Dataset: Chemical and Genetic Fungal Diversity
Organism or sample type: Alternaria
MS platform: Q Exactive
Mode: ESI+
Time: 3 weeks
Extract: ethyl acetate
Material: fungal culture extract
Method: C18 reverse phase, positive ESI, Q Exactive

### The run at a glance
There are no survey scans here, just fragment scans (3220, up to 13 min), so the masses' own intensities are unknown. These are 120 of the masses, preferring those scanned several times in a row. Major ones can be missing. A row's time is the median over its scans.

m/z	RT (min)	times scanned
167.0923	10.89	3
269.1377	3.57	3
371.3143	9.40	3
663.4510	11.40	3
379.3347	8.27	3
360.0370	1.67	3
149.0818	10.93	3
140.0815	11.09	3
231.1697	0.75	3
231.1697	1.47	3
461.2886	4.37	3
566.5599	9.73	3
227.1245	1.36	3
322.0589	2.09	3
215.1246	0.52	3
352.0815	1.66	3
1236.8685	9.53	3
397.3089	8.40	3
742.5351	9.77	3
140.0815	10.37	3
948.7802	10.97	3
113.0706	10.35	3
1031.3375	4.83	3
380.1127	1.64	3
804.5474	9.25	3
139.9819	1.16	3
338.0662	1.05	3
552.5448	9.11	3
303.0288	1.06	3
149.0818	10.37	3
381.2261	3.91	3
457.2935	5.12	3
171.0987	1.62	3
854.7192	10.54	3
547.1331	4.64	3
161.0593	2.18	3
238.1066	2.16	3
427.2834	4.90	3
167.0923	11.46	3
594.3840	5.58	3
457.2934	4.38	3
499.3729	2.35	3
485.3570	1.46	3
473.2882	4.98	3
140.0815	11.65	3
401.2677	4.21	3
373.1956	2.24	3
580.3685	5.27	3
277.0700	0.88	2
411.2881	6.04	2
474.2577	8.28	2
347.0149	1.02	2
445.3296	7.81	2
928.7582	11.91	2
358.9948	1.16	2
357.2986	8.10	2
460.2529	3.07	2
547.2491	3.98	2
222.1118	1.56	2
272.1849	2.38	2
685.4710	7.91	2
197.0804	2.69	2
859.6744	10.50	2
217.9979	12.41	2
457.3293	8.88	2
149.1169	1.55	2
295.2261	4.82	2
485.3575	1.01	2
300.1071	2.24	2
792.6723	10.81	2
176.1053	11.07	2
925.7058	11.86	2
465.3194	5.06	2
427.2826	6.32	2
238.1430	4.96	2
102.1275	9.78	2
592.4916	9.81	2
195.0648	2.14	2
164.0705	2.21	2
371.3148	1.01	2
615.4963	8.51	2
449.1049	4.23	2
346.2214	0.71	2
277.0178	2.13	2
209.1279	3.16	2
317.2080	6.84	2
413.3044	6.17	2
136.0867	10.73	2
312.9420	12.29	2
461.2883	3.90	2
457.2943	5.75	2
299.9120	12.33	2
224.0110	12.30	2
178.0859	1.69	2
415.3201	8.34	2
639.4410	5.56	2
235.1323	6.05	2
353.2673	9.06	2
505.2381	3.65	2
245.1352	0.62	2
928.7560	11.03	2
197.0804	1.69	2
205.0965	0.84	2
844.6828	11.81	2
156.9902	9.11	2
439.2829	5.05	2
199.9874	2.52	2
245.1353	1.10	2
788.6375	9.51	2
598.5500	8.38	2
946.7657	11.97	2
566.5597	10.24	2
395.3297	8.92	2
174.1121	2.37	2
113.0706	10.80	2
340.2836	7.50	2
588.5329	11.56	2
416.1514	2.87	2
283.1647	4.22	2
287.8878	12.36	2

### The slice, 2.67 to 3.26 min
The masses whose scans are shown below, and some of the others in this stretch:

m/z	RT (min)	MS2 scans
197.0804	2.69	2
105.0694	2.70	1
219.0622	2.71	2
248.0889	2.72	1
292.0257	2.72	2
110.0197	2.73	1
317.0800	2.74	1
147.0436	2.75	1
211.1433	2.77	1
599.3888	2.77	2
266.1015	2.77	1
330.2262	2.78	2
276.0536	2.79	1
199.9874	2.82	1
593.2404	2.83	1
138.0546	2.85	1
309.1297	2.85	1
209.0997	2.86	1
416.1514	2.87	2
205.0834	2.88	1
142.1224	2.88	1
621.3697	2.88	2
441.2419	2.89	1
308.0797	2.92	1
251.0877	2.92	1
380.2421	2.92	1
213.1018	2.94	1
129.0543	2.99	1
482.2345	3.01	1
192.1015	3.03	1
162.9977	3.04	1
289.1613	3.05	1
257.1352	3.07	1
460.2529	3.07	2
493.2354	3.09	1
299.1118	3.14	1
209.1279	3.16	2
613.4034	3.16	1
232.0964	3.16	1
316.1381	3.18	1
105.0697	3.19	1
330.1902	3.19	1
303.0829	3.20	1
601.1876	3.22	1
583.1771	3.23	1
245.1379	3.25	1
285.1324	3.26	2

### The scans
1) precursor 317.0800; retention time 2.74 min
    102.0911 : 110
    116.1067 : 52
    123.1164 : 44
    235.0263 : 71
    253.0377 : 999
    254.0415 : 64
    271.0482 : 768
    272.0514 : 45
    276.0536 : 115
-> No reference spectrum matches. Formula: undetermined. Low-mass fragments fit 116.1067 C6H14NO+, 102.0911 C5H12NO+.

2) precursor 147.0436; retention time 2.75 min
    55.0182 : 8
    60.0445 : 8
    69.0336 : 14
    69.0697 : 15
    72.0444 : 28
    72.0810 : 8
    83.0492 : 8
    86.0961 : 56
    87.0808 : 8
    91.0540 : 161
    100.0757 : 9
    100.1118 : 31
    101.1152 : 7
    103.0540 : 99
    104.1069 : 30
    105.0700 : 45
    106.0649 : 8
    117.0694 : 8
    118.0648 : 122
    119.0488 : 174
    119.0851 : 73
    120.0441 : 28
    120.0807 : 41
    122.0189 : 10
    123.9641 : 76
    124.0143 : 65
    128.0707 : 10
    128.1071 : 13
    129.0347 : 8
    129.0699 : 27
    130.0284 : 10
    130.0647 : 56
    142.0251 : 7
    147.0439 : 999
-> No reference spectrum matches. Formula: undetermined. Losses from the precursor: CO to 119.0488, CO2 to 103.0540. Low-mass fragments fit 103.0540 C8H7+, 100.0757 C5H10NO+, 91.0540 C7H7+, 72.0444 C3H6NO+, 69.0697 C5H9+, 69.0336 C4H5O+. Possible markers: 91.0540 (benzyl or tropylium).

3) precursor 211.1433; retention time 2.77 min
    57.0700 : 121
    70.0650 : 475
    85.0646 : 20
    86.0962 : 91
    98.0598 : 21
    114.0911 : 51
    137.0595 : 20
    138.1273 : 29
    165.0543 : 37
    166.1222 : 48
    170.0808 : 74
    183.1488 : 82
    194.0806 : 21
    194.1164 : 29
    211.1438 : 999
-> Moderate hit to Cyclo(proline-leucine), CC(C)CC1NC(=O)C2CCCN2C1=O; C11H18N2O2 as [M+H]+. The formula is firmer than the structure.
Peaks:
  70.0650: C4H8N+
  86.0962: C5H12N+
  114.0911: C6H12NO+ (C5H7NO lost)
  138.1273: C9H16N+ (C2H3NO2 lost)
  166.1222: C10H16NO+ (CH3NO lost)
  183.1488: C10H19N2O+ (CO lost)
  211.1438: C11H19N2O2+ (precursor)

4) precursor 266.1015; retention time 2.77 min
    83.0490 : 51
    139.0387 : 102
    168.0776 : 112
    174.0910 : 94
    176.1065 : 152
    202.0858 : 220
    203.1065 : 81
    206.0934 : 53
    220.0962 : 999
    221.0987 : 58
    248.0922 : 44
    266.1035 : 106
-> C13H16NO5+; most likely C13H15NO5 as [M+H]+. No structure assigned. Confidence 0.87.
Structure candidates for C13H15NO5 [M+H]+, most likely first:
  CC1(C)CC(=O)C2=C(C1)NC=C(C(=O)O)C2C(=O)O (13%)
  something else (87%)
Peaks:
  83.0490: C5H7O+
  139.0387: C7H7O3+
  168.0776: C9H12O3+•
  174.0910: C11H12NO+ (C2H4O4 lost)
  176.1065: C11H14NO+ (C2H2O4 lost)
  202.0858: C12H12NO2+ (CH2O2 + H2O lost)
  220.0962: C12H14NO3+ (CH2O2 lost)
  266.1035: C13H16NO5+ (precursor)

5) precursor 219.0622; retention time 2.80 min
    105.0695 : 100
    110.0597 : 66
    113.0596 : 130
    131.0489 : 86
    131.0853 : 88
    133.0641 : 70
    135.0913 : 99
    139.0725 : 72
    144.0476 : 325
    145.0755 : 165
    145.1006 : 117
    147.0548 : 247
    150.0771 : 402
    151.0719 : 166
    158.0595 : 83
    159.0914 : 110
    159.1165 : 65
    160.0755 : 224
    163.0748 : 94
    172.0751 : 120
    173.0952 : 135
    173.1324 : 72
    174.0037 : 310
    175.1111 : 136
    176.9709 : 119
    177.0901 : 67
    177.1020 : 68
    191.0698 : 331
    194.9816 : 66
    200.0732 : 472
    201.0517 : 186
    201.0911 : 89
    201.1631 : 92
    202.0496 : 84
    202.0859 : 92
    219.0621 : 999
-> Ion formula probably C10H12NaO4+.

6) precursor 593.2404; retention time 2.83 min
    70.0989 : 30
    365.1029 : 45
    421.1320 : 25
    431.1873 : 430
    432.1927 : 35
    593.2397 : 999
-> C24H42NaO15+; most likely C24H42O15 as [M+Na]+. No structure assigned. Confidence 0.99.
Peaks:
  431.1873: C18H32NaO10+
  593.2397: C24H42NaO15+ (precursor)

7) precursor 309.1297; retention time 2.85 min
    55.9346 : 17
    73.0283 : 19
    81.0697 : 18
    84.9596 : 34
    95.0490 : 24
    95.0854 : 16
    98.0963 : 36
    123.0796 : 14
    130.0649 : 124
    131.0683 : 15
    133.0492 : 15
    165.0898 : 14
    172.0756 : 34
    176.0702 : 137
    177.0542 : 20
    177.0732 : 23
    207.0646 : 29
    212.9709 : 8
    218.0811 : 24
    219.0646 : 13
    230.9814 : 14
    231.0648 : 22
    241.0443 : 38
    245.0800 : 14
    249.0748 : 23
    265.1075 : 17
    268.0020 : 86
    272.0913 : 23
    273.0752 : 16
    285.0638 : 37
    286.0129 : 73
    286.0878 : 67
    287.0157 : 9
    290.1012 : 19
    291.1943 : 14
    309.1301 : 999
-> Ion formula probably C14H22NaO6+. Another ion of the same compound would help confirm this.

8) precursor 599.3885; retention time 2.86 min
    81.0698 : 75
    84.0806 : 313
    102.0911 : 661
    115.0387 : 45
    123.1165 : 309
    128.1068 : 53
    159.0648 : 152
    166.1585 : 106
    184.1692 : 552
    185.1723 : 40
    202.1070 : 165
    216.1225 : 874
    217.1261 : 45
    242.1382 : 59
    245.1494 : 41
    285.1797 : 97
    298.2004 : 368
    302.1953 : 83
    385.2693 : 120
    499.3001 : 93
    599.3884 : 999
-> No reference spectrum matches. Formula candidates: C31H55N2O9+, score 0.65. Assuming C31H55N2O9+: assigned ions: 499.3001 C25H43N2O8+, 385.2693 C20H37N2O5+, 302.1953 C15H28NO5+, 298.2004 C16H28NO4+, 285.1797 C14H25N2O4+, 245.1494 C11H21N2O4+, 242.1382 C12H20NO4+, 216.1225 C10H18NO4+, 202.1070 C9H16NO4+, 184.1692 C11H22NO+, 166.1585 C11H20N+, 159.0648 C7H11O4+, 128.1068 C7H14NO+, 123.1165 C9H15+, 115.0387 C5H7O3+, 102.0911 C5H12NO+, 84.0806 C5H10N+, 81.0698 C6H9+.

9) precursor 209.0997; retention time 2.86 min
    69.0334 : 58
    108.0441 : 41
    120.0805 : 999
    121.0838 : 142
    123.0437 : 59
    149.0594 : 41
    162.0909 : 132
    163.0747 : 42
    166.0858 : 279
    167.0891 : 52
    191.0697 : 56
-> Likely N-acetylphenylalanine, CC(=O)NC(Cc1ccccc1)C(=O)O (C11H13NO3, [M+H]+). What was isolated is the M+1 isotope of that ion. Confidence 0.78.

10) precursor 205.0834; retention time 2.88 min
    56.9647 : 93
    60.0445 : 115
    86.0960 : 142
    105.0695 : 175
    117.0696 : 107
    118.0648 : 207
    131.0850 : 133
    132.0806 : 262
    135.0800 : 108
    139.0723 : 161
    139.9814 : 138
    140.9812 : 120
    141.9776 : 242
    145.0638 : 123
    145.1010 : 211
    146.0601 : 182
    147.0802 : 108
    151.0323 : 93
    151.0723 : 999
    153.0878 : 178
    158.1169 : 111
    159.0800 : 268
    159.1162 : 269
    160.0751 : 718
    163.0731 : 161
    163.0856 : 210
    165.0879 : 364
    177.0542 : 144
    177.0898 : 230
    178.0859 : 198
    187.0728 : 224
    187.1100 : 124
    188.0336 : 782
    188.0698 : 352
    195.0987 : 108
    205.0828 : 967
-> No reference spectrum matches. Formula: undetermined. Losses from the precursor: H2O to 187.0728, CO to 177.0898, C2H2O to 163.0731. Low-mass fragments fit 135.0800 C9H11O+, 132.0806 C9H10N+, 131.0850 C10H11+, 105.0695 C8H9+, 86.0960 C5H12N+, 60.0445 C2H6NO+.

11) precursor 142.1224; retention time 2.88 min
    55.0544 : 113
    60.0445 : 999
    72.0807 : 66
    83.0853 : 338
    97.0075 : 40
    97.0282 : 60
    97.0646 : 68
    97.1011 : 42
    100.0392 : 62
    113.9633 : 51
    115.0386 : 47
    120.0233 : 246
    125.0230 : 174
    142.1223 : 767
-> C8H16NO+; most likely C8H15NO as [M+H]+. No structure assigned. Confidence 0.79.
Peaks:
  55.0544: C4H7+ (C4H9NO lost)
  60.0445: C2H6NO+ (C6H10 lost)
  72.0807: C4H10N+ (C4H6O lost)
  83.0853: C6H11+ (C2H5NO lost)
  97.0646: C6H9O+ (C2H7N lost)
  97.1011: C7H13+ (CH3NO lost)
  142.1223: C8H16NO+ (precursor)

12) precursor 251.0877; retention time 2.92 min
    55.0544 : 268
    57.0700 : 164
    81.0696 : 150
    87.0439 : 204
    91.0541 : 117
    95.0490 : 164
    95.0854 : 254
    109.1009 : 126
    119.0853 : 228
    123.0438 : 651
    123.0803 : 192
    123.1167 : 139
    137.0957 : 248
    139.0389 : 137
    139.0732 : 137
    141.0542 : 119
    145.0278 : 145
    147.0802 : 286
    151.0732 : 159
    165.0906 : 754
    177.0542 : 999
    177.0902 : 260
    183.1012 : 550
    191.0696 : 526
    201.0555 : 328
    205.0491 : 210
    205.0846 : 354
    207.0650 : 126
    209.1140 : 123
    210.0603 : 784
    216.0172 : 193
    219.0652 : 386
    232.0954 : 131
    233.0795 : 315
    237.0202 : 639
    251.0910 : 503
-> Ion formula probably C13H15O5+. Confidence 0.69.
Peaks:
  55.0544: C4H7+
  57.0700: C4H9+
  81.0696: C6H9+
  87.0439: C4H7O2+
  91.0541: C7H7+
  95.0490: C6H7O+
  95.0854: C7H11+
  119.0853: C9H11+
  123.0438: C7H7O2+
  123.0803: C8H11O+
  137.0957: C9H13O+
  139.0389: C7H7O3+
  141.0542: C7H9O3+
  145.0278: C9H5O2+
  147.0802: C10H11O+
  165.0906: C10H13O2+ (C3H2O3 lost)
  177.0542: C10H9O3+ (C3H6O2 lost)
  177.0902: C11H13O2+ (C2H2O3 lost)
  191.0696: C11H11O3+ (C2H4O2 lost)
  205.0491: C11H9O4+ (C2H6O lost)
  205.0846: C12H13O3+ (CH2O2 lost)
  207.0650: C11H11O4+ (C2H4O lost)
  219.0652: C12H11O4+ (CH4O lost)
  233.0795: C13H13O4+ (H2O lost)
  251.0910: C13H15O5+ (precursor)

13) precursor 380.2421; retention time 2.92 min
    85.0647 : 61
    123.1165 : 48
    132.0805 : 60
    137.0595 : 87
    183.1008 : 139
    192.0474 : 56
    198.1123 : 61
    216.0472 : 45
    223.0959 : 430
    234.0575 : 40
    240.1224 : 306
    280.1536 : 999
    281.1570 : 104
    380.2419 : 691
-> C21H34NO5+; most likely C21H33NO5 as [M+H]+. No structure assigned. Confidence 0.93.
Structure candidates for C21H33NO5 [M+H]+, most likely first:
  COc1cc(CCC(=O)OCCN2C(C)(C)CC(O)CC2(C)C)ccc1O (in silico) (12%)
  something else (88%)
Peaks:
  85.0647: C5H9O+
  123.1165: C9H15+
  132.0805: C9H10N+
  137.0595: C8H9O2+
  183.1008: C10H15O3+
  198.1123: C10H16NO3+
  223.0959: C12H15O4+
  240.1224: C12H18NO4+
  280.1536: C15H22NO4+
  380.2419: C21H34NO5+ (precursor)

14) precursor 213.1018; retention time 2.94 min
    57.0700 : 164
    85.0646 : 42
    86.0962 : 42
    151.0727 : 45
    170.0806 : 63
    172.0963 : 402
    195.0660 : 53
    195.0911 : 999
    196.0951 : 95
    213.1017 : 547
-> C13H13N2O+; most likely C13H12N2O as [M+H]+. No structure assigned. Confidence 0.97.
Structure candidates for C13H12N2O [M+H]+, most likely first:
  Cordysinin C, CC(O)c1nccc2c1[nH]c1ccccc12 (16%)
  2-(9H-beta-Carbolin-1-yl)ethanol, OCCc1nccc2c1[nH]c1ccccc12 (10%)
  something else (74%)
Peaks:
  85.0646: C5H9O+
  195.0911: C13H11N2+ (H2O lost)
  213.1017: C13H13N2O+ (precursor)

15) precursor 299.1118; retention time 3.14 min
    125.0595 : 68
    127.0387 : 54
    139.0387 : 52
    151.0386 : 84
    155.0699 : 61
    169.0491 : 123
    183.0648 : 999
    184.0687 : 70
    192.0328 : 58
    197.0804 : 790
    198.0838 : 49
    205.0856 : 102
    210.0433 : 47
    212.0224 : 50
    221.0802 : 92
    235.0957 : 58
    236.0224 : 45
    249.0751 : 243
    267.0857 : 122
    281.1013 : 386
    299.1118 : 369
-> The ion is C14H19O7+. Confidence 1.00.
Peaks:
  125.0595: C7H9O2+
  127.0387: C6H7O3+
  139.0387: C7H7O3+
  151.0386: C8H7O3+
  155.0699: C8H11O3+
  169.0491: C8H9O4+
  183.0648: C9H11O4+
  197.0804: C10H13O4+
  205.0856: C12H13O3+ (C2H6O4 lost)
  221.0802: C12H13O4+ (C2H6O3 lost)
  235.0957: C13H15O4+ (CH2O2 + H2O lost)
  249.0751: C13H13O5+
  267.0857: C13H15O6+ (CH4O lost)
  281.1013: C14H17O6+ (H2O lost)
  299.1118: C14H19O7+ (precursor)

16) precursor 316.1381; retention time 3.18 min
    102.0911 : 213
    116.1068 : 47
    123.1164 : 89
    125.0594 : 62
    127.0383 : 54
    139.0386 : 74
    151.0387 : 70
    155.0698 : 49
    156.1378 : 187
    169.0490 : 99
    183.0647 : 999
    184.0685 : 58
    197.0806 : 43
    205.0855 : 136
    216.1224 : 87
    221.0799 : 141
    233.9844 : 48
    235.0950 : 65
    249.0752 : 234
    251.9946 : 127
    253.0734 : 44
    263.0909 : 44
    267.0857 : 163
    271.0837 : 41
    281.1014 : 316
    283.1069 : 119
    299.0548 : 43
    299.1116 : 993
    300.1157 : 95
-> The ion is C14H22NO7+. Confidence 1.00.
Peaks:
  123.1164: C9H15+
  125.0594: C7H9O2+
  127.0383: C6H7O3+
  139.0386: C7H7O3+
  151.0387: C8H7O3+
  155.0698: C8H11O3+
  156.1378: C9H18NO+
  169.0490: C8H9O4+
  183.0647: C9H11O4+
  197.0806: C10H13O4+
  205.0855: C12H13O3+
  216.1224: C10H18NO4+
  221.0799: C12H13O4+
  235.0950: C13H15O4+
  249.0752: C13H13O5+
  263.0909: C14H15O5+ (2 H2O + NH3 lost)
  267.0857: C13H15O6+
  281.1014: C14H17O6+ (H2O + NH3 lost)
  299.1116: C14H19O7+ (NH3 lost)

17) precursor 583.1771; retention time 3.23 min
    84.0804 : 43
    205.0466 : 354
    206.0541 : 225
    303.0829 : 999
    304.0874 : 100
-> The ion is C28H32NaO12+. Confidence 0.99.
Peaks:
  205.0466: C9H10NaO4+
  206.0541: C9H11NaO4+•
  303.0829: C14H16NaO6+

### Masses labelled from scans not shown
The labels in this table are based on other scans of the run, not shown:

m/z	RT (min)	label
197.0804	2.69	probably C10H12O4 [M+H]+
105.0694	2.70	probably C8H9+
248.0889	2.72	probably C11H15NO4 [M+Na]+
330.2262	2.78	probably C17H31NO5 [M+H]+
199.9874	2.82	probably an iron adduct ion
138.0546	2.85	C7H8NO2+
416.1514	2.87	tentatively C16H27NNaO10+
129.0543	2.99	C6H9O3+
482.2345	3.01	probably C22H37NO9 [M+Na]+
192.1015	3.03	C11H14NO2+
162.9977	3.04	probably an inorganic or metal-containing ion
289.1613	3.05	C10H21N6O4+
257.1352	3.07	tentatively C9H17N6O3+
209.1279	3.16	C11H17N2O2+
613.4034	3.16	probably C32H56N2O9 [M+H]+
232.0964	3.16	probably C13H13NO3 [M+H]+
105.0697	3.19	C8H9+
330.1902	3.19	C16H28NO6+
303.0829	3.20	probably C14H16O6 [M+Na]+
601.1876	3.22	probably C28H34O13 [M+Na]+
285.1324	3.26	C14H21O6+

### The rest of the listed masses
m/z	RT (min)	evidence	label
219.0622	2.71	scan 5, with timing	probably [M+Na]+ of the molecule that gives 197.0804 (C10H12O4)
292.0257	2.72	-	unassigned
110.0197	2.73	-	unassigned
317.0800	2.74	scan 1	unassigned
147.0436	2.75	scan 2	unassigned
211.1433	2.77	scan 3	tentatively Cyclo(proline-leucine) or an isomer, C11H18N2O2 [M+H]+
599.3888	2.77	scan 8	unassigned
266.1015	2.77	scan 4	probably C13H15NO5 [M+H]+
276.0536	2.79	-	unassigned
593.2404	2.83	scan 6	probably C24H42O15 [M+Na]+
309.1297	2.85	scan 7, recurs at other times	tentatively C14H22NaO6+ (perhaps background, or a peak's tail)
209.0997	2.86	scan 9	perhaps an isotope peak of C11H14NO3+
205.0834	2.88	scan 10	unassigned
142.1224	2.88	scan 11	probably C8H15NO [M+H]+
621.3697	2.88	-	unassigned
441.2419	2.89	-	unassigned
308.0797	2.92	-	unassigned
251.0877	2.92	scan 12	tentatively C13H15O5+
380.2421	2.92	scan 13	probably C21H33NO5 [M+H]+
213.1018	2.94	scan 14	probably C13H12N2O [M+H]+
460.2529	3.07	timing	probably [M+H]+ of the molecule that gives 482.2345 (C22H37NO9)
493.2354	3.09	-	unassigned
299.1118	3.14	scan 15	C14H19O7+
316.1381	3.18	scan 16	C14H22NO7+
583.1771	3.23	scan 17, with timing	probably [2M+Na]+ of the molecule that gives 303.0829 (C14H16O6)
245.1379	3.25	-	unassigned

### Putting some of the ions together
- At 2.69 min, 2 masses probably come from one molecule, C10H12O4: 197.0804 [M+H]+ and 219.0622 [M+Na]+.
- At 3.01 min, 2 masses probably come from one molecule, C22H37NO9: 482.2345 [M+Na]+ and 460.2529 [M+H]+.
- At 3.20 min, 2 masses probably come from one molecule, C14H16O6: 303.0829 [M+Na]+ and 583.1771 [2M+Na]+.